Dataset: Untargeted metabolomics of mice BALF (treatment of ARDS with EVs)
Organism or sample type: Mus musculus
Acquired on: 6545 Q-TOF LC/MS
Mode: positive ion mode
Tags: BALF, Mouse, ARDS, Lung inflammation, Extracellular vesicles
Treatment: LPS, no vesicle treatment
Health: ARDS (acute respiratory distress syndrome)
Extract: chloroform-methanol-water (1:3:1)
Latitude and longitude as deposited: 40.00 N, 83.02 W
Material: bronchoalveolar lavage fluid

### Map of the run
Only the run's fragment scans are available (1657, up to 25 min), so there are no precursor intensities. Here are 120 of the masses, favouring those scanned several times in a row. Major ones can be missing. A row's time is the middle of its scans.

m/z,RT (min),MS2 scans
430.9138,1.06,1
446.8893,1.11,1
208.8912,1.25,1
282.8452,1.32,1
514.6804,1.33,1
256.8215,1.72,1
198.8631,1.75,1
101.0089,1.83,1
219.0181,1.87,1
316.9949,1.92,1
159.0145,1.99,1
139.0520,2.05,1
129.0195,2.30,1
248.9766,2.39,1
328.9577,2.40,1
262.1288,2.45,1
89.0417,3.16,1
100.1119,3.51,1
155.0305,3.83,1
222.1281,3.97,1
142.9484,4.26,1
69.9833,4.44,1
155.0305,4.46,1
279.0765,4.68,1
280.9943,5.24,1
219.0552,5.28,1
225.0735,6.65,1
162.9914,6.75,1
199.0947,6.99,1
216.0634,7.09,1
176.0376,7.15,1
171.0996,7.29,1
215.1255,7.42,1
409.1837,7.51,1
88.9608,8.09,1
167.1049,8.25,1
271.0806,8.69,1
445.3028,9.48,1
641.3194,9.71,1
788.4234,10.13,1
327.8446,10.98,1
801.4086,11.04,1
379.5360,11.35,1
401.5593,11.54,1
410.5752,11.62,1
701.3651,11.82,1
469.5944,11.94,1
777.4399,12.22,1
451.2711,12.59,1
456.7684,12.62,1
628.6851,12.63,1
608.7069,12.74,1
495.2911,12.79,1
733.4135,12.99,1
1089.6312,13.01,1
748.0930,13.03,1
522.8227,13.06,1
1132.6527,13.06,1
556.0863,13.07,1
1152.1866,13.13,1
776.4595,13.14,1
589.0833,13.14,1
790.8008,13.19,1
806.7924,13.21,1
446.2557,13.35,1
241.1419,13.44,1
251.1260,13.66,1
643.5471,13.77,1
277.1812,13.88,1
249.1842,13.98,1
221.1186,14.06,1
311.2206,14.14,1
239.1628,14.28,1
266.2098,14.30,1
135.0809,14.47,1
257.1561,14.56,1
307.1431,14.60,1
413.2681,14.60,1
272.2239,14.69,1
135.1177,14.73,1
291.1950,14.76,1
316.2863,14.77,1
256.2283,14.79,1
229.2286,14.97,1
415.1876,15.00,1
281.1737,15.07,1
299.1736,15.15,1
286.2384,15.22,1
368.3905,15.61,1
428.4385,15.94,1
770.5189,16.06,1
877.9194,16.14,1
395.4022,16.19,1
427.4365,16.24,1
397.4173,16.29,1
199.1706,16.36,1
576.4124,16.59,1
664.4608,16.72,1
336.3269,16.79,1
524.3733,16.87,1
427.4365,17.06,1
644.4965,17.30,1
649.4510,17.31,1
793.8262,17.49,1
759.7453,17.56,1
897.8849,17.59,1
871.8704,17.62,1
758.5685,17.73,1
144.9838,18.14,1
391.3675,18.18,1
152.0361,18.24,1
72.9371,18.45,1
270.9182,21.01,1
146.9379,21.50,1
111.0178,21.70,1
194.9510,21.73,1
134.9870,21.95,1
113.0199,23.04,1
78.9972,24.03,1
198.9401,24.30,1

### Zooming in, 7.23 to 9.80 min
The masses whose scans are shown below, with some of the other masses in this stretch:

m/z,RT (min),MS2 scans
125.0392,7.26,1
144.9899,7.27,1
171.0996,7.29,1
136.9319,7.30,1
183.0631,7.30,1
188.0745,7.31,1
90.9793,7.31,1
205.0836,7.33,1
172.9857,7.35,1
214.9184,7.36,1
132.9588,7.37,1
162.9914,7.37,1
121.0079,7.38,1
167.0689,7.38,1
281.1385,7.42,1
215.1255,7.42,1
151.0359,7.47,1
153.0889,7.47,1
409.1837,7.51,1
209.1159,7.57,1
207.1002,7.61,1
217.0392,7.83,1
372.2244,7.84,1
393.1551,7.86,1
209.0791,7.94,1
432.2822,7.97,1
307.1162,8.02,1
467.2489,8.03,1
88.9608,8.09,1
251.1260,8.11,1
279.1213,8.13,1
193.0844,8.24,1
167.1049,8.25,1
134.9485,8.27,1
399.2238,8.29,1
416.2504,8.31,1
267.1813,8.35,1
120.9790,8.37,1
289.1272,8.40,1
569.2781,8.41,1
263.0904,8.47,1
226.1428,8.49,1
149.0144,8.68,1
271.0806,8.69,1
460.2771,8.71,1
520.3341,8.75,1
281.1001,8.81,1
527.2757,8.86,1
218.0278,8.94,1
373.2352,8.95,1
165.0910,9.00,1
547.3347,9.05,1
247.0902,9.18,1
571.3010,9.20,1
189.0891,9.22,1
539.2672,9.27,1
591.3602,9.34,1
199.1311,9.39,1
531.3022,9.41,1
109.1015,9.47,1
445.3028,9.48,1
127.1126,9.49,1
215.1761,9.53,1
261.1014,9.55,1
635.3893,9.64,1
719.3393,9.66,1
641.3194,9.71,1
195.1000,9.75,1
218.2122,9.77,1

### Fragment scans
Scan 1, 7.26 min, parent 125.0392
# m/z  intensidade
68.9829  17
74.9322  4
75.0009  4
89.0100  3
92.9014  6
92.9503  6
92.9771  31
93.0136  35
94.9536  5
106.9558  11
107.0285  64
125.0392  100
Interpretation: Likely aluminium adduct ion: AlC2H10O4+. Estimated probability 0.79.

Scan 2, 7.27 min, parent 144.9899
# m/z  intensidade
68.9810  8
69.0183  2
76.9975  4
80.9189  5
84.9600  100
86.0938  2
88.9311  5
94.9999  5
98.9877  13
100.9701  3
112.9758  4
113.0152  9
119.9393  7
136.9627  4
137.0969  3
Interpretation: Reads as inorganic or metal-containing ion. Estimated probability 0.80.

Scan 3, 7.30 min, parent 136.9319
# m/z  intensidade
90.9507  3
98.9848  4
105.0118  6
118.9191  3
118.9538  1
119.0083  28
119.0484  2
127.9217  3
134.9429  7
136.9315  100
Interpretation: Reads as inorganic or metal-containing ion. This scan alone may not settle the call. Estimated probability 0.58.

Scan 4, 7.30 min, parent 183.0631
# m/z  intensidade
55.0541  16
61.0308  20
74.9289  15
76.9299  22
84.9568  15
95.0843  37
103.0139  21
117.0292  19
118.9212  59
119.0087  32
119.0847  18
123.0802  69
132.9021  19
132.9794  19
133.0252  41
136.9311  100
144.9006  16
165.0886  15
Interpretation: Tentative composition C7H12NaO4+. Some main peaks are unassigned, so the spectrum may be mixed.

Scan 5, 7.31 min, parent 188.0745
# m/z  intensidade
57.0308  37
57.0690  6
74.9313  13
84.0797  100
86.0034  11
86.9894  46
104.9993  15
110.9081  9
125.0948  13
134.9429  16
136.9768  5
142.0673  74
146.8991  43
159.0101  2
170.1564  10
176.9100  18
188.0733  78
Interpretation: Ion C8H14NO2S+, likely [M+H]+ of C8H13NO2S; structure open. Estimated probability 0.80. Class: Carboxylic acids and derivatives.
Peaks:
188.0733: C8H14NO2S+ (precursor)
142.0673: C7H12NS+ (CH2O2 lost)
104.9993: C3H5O2S+ (C5H9N lost)
86.9894: C3H3OS+
84.0797: C5H10N+
57.0690: C4H9+

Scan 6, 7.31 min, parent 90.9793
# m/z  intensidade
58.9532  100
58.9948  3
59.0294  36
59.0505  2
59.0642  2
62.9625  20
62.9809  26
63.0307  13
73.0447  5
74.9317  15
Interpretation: Reads as inorganic or metal-containing ion. Estimated probability 0.80.

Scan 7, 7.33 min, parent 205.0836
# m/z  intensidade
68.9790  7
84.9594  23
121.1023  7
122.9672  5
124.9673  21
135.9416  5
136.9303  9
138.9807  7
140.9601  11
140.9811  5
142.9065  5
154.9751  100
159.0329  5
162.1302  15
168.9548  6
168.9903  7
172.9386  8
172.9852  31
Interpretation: Reads as inorganic or metal-containing ion. Estimated probability 0.80.

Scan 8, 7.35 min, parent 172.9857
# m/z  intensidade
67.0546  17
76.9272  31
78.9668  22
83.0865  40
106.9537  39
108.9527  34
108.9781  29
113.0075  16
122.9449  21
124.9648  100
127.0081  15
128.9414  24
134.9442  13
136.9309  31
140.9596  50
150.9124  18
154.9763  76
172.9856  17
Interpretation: Reads as inorganic or metal-containing ion. This scan alone may not settle the call. Estimated probability 0.78.

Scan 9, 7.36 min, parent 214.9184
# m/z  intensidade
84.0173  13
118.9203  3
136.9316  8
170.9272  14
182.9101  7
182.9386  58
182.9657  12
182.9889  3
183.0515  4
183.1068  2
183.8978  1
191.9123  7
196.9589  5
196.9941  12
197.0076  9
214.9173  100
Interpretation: Reads as inorganic or metal-containing ion. Estimated probability 0.80.

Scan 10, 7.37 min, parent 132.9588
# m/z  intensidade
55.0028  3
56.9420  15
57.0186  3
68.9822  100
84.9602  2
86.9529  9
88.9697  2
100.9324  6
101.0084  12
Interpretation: Reads as inorganic or metal-containing ion. Estimated probability 0.80.

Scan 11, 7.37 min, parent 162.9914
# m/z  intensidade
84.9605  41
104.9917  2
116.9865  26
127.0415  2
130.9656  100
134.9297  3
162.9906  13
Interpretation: Reads as inorganic or metal-containing ion. Estimated probability 0.80.

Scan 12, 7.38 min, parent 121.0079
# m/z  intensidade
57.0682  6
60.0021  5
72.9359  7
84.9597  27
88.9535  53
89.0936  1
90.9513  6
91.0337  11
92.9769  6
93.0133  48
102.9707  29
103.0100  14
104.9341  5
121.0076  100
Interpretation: Reads as inorganic or metal-containing ion. Estimated probability 0.80.

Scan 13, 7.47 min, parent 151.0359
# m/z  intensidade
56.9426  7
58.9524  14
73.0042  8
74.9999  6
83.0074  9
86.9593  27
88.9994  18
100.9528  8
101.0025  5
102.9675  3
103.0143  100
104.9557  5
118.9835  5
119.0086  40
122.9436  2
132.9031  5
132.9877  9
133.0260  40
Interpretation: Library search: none. Formula: undetermined. Precursor loses H2O to 133.0260, CH4O to 119.0086.

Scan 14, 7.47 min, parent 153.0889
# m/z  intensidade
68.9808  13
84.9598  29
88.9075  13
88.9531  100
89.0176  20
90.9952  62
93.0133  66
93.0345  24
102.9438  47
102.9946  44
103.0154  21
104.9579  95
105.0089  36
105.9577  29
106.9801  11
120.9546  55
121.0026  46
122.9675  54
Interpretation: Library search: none. Formula: undetermined.

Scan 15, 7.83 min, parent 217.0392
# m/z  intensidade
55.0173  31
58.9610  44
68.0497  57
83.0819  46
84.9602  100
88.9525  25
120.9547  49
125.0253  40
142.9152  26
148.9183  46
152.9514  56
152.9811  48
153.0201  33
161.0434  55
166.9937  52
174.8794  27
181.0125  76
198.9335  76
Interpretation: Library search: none. Formula: undetermined.

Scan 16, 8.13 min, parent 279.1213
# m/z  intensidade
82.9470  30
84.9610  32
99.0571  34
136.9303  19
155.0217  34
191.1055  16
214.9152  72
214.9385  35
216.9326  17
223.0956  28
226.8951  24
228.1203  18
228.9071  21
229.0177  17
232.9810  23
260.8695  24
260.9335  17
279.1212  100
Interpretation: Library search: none. Formula: undetermined. Precursor loses C6H12O6 to 99.0571.

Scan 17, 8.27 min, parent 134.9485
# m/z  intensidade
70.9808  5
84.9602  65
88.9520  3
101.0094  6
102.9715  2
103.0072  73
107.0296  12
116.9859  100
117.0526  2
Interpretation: Reads as inorganic or metal-containing ion. Estimated probability 0.80.

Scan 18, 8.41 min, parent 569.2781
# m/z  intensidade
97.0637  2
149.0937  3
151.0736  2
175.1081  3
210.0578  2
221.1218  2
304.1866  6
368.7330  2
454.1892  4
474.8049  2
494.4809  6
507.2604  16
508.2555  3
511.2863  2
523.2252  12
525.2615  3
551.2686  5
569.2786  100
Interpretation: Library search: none. Formula: undetermined. Precursor loses H2O to 551.2686.

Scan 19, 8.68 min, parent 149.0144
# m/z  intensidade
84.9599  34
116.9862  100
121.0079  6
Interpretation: Reads as inorganic or metal-containing ion. Estimated probability 0.80.

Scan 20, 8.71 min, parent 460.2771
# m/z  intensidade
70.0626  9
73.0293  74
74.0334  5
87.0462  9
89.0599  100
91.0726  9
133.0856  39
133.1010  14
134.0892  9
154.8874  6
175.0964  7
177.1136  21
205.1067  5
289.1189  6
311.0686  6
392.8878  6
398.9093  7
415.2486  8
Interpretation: Ion C19H42NO11+, likely [M+NH4]+ of C19H38O11; structure open. Estimated probability 0.92. Class: Carboxylic acids and derivatives.
Peaks:
205.1067: C9H17O5+
177.1136: C8H17O4+
175.0964: C8H15O4+
133.1010: C10H13+
133.0856: C6H13O3+
89.0599: C4H9O2+
73.0293: C3H5O2+
Possible structures for C19H38O11 [M+NH4]+ (probability):
O=COCCOCCOCCOCCOCCOCCOCCOCCOCCO (in silico), p=0.21
something else, p=0.79

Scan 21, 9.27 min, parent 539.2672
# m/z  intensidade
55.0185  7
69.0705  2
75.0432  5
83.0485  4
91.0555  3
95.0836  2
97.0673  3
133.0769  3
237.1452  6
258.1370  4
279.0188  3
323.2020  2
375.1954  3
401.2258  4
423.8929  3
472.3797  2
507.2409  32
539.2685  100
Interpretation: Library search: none. Formula: undetermined. Precursor loses CH4O to 507.2409.

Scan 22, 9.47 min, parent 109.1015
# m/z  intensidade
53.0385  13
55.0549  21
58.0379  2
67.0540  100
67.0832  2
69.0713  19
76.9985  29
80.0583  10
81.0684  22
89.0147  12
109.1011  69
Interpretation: Composition C8H13+; not identified further. Estimated probability 0.99.
Peaks:
109.1011: C8H13+ (precursor)
67.0540: C5H7+ (C3H6 lost)
55.0549: C4H7+ (C4H6 lost)
53.0385: C4H5+ (C4H8 lost)

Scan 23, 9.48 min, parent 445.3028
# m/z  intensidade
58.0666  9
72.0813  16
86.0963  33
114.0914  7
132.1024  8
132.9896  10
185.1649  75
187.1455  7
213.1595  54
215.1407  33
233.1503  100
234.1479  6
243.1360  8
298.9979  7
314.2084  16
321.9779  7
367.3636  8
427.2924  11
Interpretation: Ion C21H41N4O6+, likely [M+H]+ of C21H40N4O6; structure open. Estimated probability 0.94.
Peaks:
427.2924: C21H39N4O5+ (H2O lost)
314.2084: C15H28N3O4+
234.1479: C14H20NO2+
233.1503: C10H21N2O4+
215.1407: C10H19N2O3+
213.1595: C11H21N2O2+
187.1455: C9H19N2O2+
185.1649: C10H21N2O+
132.1024: C6H14NO2+
114.0914: C6H12NO+
86.0963: C5H12N+
72.0813: C4H10N+

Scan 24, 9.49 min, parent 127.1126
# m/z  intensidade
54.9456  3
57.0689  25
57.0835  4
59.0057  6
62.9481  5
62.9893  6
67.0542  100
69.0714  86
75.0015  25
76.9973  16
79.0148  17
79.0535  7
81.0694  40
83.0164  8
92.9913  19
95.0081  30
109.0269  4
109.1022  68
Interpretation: Composition C8H15O+; not identified further. This ion alone may not settle the call. Estimated probability 0.92.
Peaks:
109.1022: C8H13+ (H2O lost)
81.0694: C6H9+ (C2H6O lost)
79.0535: C6H7+
67.0542: C5H7+ (C3H8O lost)
57.0689: C4H9+ (C4H6O lost)

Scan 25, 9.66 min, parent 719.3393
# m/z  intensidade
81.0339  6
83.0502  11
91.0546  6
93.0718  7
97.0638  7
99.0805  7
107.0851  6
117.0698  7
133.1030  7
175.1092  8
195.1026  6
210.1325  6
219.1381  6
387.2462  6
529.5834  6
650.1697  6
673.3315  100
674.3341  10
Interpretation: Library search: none. Formula: undetermined. Precursor loses CH2O2 to 673.3315.

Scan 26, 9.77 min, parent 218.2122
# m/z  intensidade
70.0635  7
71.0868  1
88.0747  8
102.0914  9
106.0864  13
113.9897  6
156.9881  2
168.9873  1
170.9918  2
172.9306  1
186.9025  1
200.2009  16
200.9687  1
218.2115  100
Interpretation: Composition C12H28NO2+; not identified further. Estimated probability 1.00.
Peaks:
218.2115: C12H28NO2+ (precursor)
200.2009: C12H26NO+ (H2O lost)
71.0868: C5H11+

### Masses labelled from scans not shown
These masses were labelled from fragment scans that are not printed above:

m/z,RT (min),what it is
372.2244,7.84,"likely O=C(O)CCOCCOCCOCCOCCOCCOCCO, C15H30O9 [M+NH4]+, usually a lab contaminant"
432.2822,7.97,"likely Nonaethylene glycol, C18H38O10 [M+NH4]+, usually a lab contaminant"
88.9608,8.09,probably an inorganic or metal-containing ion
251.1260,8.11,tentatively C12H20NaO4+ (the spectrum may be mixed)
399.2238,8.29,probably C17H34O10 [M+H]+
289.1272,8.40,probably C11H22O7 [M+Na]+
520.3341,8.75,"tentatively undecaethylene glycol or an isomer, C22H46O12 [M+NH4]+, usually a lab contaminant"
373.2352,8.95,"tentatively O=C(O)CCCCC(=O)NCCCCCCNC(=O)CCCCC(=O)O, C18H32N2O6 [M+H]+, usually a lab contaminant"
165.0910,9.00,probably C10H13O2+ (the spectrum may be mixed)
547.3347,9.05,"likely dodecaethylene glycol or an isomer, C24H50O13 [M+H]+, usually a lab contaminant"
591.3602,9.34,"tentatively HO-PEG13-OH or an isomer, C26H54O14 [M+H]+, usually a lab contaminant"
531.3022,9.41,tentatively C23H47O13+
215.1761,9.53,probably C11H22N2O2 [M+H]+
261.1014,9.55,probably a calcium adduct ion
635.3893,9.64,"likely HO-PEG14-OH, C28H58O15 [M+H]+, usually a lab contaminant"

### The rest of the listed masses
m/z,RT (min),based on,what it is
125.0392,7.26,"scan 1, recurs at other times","probably an aluminium adduct ion (perhaps background, or a peak's tail)"
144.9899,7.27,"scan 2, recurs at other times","probably an inorganic or metal-containing ion (perhaps background, or a peak's tail)"
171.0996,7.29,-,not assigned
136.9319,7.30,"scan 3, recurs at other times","probably an inorganic or metal-containing ion (perhaps background, or a peak's tail)"
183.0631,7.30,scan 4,tentatively C7H12NaO4+ (the spectrum may be mixed)
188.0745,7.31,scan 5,probably C8H13NO2S [M+H]+
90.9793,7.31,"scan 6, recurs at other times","probably an inorganic or metal-containing ion (perhaps background, or a peak's tail)"
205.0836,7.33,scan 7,probably an inorganic or metal-containing ion
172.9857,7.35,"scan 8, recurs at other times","probably an inorganic or metal-containing ion (perhaps background, or a peak's tail)"
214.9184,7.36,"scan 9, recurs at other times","probably an inorganic or metal-containing ion (perhaps background, or a peak's tail)"
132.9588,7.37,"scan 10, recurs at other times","probably an inorganic or metal-containing ion (perhaps background, or a peak's tail)"
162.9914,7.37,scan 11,probably an inorganic or metal-containing ion
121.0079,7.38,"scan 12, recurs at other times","probably an inorganic or metal-containing ion (perhaps background, or a peak's tail)"
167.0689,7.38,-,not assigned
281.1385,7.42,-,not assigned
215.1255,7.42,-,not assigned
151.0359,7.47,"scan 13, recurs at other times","not assigned (perhaps background, or a peak's tail)"
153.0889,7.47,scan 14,not assigned
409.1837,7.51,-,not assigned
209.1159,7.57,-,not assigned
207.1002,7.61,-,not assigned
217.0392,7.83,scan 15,not assigned
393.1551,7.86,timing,"probably [M+K]+ of the molecule that gives 372.2244 (likely O=C(O)CCOCCOCCOCCOCCOCCOCCO), usually a lab contaminant"
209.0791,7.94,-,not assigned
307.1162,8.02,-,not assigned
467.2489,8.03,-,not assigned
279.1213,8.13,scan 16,not assigned
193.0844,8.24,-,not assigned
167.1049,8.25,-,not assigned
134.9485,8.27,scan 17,probably an inorganic or metal-containing ion
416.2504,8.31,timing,probably [M+NH4]+ of the molecule that gives 399.2238 (C17H34O10)
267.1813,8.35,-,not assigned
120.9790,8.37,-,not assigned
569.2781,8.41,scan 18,not assigned
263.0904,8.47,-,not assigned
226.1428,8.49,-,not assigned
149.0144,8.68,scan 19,probably an inorganic or metal-containing ion
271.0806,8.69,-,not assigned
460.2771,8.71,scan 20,probably C19H38O11 [M+NH4]+
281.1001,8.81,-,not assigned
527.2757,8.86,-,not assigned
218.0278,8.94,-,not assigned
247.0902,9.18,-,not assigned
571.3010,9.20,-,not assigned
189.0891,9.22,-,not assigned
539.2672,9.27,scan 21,not assigned
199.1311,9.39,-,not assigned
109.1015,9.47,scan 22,C8H13+
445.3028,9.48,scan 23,probably C21H40N4O6 [M+H]+
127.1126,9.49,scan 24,probably C8H15O+
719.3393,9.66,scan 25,not assigned
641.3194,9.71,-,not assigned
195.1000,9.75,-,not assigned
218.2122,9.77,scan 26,C12H28NO2+

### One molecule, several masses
- At 7.84 min, 2 masses probably come from one molecule, likely O=C(O)CCOCCOCCOCCOCCOCCOCCO (C15H30O9), usually a lab contaminant: 372.2244 [M+NH4]+ and 393.1551 [M+K]+.
- At 8.29 min, 2 masses probably come from one molecule, C17H34O10: 399.2238 [M+H]+ and 416.2504 [M+NH4]+.